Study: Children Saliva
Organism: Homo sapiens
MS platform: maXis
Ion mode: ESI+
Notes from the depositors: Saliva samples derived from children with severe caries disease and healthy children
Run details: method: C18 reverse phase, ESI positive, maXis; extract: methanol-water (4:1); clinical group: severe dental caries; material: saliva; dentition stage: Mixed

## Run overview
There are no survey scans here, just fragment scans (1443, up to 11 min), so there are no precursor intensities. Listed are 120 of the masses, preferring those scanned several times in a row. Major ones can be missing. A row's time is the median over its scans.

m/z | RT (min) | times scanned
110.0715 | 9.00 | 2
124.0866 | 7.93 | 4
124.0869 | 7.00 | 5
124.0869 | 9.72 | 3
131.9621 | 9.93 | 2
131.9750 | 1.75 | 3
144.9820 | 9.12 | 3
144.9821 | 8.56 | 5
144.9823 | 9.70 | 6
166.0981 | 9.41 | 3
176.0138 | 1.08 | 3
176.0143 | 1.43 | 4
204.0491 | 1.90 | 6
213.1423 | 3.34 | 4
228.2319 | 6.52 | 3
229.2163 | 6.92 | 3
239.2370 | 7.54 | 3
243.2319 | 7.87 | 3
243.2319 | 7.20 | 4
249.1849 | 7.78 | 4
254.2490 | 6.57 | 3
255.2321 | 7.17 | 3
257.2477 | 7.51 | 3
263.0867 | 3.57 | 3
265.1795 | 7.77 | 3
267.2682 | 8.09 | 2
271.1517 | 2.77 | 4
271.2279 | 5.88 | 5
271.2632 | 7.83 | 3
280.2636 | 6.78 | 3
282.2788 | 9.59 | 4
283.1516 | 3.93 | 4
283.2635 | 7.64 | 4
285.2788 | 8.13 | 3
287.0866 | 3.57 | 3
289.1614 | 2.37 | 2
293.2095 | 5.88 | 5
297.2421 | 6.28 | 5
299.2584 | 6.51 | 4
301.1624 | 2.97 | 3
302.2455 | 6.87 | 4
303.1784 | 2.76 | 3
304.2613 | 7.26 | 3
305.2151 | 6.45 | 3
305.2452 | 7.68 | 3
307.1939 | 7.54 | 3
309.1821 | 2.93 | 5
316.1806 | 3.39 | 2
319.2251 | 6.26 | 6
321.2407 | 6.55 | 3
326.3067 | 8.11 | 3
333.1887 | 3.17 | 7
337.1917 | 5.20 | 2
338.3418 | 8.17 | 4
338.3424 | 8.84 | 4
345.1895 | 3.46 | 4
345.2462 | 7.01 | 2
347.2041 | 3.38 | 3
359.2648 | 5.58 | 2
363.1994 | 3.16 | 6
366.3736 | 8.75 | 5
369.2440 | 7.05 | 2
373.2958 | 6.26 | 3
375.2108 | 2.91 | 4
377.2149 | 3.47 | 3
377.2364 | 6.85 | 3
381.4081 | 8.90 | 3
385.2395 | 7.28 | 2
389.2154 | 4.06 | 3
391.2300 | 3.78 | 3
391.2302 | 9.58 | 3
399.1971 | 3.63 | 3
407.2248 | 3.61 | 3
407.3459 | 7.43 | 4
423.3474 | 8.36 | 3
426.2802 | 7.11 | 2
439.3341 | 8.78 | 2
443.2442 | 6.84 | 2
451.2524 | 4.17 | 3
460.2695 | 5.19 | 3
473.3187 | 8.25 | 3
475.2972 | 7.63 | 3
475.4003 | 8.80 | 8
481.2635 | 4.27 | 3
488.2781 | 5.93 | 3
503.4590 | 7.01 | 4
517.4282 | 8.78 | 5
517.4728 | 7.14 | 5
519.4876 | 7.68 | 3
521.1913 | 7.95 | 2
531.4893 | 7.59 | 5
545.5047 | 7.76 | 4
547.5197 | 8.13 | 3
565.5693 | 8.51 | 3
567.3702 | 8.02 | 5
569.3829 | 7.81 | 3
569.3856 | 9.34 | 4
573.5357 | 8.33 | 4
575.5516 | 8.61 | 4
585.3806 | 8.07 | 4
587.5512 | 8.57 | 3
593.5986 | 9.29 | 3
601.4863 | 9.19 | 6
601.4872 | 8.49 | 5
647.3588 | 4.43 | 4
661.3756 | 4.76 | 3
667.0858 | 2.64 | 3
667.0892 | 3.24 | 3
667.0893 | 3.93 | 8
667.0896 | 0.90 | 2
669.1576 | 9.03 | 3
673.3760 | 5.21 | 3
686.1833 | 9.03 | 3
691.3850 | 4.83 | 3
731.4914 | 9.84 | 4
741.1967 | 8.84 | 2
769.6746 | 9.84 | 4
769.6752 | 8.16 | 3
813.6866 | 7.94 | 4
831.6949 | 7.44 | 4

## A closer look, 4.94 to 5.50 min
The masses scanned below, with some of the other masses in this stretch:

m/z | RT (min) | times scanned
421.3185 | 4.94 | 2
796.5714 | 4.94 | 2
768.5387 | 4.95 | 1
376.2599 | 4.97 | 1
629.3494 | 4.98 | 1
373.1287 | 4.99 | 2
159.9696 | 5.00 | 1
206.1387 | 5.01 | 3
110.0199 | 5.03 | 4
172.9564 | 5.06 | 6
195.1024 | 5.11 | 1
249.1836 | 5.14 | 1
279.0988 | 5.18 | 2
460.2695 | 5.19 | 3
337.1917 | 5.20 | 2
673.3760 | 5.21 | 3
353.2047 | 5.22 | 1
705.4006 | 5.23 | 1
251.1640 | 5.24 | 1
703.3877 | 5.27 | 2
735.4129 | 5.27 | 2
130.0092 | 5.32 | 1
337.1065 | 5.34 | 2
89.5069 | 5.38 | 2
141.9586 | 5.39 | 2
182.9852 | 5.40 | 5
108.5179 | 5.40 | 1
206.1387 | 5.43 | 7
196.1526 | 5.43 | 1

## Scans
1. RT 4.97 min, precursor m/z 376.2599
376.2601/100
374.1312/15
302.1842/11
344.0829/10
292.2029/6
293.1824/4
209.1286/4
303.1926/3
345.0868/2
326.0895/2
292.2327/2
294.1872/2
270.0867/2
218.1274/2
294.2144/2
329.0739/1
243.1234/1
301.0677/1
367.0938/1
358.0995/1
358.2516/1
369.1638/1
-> Likely formula C21H33N3O3 ([M+H]+, ion C21H34N3O3+).

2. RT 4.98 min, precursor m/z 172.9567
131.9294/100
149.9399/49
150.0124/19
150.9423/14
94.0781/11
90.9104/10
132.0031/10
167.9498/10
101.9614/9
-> Likely inorganic or metal-containing ion. Estimated probability 0.80.

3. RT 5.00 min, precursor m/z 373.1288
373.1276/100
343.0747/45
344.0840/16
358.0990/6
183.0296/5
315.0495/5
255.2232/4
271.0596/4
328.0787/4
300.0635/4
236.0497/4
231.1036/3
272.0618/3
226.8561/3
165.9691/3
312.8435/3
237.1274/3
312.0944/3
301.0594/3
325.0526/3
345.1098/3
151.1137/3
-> Ion formula C20H21O7+; adduct and structure open.

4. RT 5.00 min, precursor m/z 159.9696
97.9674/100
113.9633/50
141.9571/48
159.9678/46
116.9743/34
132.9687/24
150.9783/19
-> Likely inorganic or metal-containing ion. This scan alone may not settle the call. Estimated probability 0.69.

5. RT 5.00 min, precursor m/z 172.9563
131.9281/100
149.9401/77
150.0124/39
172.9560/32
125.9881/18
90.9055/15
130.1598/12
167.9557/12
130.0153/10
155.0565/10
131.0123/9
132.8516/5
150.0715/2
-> Likely inorganic or metal-containing ion. Estimated probability 0.80.

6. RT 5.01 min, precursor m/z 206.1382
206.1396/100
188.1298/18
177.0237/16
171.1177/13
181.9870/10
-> Tentative composition C9H20NO4+. This scan alone may not settle the call.

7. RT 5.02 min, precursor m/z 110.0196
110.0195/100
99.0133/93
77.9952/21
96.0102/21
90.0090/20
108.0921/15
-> Likely inorganic or metal-containing ion. This scan alone may not settle the call. Estimated probability 0.75.

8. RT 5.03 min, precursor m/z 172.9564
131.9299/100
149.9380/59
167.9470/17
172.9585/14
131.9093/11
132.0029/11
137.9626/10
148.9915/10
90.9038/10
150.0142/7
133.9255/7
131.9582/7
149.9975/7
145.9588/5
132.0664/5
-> Likely inorganic or metal-containing ion. Estimated probability 0.80.

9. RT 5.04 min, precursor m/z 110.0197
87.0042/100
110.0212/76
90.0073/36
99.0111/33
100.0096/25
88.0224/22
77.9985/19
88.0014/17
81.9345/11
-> Likely inorganic or metal-containing ion. This scan alone may not settle the call. Estimated probability 0.76.

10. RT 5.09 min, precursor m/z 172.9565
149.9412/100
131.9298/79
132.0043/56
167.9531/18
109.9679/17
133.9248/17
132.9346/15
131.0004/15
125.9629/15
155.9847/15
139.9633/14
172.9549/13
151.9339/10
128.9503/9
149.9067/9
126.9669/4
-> Likely inorganic or metal-containing ion. Estimated probability 0.80.

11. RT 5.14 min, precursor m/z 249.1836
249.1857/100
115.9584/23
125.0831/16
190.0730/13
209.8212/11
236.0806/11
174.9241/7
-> Tentative composition C16H25O2+. This scan alone may not settle the call.

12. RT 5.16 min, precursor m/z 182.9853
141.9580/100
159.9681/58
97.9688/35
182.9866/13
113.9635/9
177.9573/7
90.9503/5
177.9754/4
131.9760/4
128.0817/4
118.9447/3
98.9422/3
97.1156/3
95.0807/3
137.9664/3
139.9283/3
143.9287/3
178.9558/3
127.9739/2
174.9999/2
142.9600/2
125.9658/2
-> Likely inorganic or metal-containing ion. Estimated probability 0.80.

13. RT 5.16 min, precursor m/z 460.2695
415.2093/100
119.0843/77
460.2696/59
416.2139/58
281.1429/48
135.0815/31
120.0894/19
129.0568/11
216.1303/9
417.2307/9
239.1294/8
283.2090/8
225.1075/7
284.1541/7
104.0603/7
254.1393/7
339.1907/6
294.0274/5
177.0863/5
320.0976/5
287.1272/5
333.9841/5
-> Tentative composition C27H34N5O2+. This scan alone may not settle the call.

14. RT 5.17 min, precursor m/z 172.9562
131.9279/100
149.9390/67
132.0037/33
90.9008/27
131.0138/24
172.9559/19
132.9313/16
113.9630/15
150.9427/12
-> Likely inorganic or metal-containing ion. Estimated probability 0.80.

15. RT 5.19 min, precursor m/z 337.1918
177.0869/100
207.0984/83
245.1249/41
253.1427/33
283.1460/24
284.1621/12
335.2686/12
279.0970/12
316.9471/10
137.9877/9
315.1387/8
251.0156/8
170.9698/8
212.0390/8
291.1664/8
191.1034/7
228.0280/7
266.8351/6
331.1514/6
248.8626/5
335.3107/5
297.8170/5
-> Tentative composition C21H25N2O2+. Some main peaks are unassigned, so the spectrum may be mixed.

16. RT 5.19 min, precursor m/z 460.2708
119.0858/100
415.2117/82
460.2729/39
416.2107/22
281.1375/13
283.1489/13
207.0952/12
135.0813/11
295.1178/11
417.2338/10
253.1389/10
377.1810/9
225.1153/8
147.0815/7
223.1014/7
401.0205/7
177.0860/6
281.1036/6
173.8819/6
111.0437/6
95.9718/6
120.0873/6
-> Likely formula C27H33N5O2 ([M+H]+, ion C27H34N5O2+). This scan alone may not settle the call. Estimated probability 0.70.
Peak formulas, by exact mass:
  460.2729: C27H34N5O2+ (precursor)
  416.2107: C24H26N5O2+ loss of C3H8
  415.2117: C25H27N4O2+ loss of C2H7N
  295.1178: C16H15N4O2+
  283.1489: C22H19+
  281.1375: C16H17N4O+
  281.1036: C15H13N4O2+
  135.0813: C9H11O+
  119.0858: C9H11+
  111.0437: C6H7O2+

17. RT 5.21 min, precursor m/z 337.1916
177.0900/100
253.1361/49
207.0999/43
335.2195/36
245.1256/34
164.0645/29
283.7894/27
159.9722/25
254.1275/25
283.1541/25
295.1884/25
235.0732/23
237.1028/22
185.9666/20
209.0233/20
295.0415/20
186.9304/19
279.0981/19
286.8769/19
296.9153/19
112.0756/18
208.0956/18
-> Ion formula C21H25N2O2+; adduct and structure open. This scan alone may not settle the call. Some main peaks are unassigned, so the spectrum may be mixed.

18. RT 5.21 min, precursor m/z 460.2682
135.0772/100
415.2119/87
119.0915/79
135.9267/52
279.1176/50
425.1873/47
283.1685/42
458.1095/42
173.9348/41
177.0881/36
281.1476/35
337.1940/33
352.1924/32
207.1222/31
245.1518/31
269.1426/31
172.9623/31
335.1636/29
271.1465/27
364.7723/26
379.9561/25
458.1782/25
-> Tentative composition C27H34N5O2+. This scan alone may not settle the call.

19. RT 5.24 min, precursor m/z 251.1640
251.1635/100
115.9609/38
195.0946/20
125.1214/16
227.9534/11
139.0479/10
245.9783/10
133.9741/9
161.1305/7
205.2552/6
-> Tentative composition C15H23O3+. This scan alone may not settle the call.

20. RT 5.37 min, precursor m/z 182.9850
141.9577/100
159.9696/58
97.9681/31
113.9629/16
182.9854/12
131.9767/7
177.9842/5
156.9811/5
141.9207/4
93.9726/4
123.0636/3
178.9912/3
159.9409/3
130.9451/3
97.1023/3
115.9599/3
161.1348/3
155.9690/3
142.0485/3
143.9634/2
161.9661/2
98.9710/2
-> Likely inorganic or metal-containing ion. Estimated probability 0.80.

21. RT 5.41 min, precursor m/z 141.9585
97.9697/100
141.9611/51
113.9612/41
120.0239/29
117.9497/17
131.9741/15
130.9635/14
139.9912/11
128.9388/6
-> Likely inorganic or metal-containing ion. Estimated probability 0.80.

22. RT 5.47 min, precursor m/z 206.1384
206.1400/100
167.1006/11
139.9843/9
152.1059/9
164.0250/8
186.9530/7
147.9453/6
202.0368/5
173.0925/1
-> Ion formula C9H20NO4+; adduct and structure open. This scan alone may not settle the call.

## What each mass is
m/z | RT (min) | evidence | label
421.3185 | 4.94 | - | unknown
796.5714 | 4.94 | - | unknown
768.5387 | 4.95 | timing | probably [2M+NH4]+ of the molecule that gives 376.2599 (C21H33N3O3)
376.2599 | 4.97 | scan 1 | probably C21H33N3O3 [M+H]+
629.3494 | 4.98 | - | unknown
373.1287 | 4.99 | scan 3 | probably C20H21O7+
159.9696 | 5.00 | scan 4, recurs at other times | probably an inorganic or metal-containing ion (perhaps background, or a peak's tail)
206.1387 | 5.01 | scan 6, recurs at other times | tentatively C9H20NO4+ (perhaps background, or a peak's tail)
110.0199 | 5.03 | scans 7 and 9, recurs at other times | probably an inorganic or metal-containing ion (perhaps background, or a peak's tail)
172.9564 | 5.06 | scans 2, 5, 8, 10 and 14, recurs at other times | probably an inorganic or metal-containing ion (perhaps background, or a peak's tail)
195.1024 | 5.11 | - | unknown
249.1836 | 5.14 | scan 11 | tentatively C16H25O2+
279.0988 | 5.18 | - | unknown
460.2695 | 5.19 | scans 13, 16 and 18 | probably C27H33N5O2 [M+H]+
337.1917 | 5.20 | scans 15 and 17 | tentatively C21H25N2O2+ (the spectrum may be mixed)
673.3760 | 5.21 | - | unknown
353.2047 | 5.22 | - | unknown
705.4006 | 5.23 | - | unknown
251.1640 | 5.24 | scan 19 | tentatively C15H23O3+
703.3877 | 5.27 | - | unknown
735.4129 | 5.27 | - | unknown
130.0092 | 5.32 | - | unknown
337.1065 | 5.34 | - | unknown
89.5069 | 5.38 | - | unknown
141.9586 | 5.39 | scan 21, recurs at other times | probably an inorganic or metal-containing ion (perhaps background, or a peak's tail)
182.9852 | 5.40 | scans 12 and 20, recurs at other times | probably an inorganic or metal-containing ion (perhaps background, or a peak's tail)
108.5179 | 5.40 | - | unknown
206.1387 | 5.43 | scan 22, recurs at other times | probably C9H20NO4+ (perhaps background, or a peak's tail)
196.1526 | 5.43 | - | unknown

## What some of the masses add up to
- At 4.97 min, 2 masses probably come from one molecule, C21H33N3O3: 376.2599 [M+H]+ and 768.5387 [2M+NH4]+.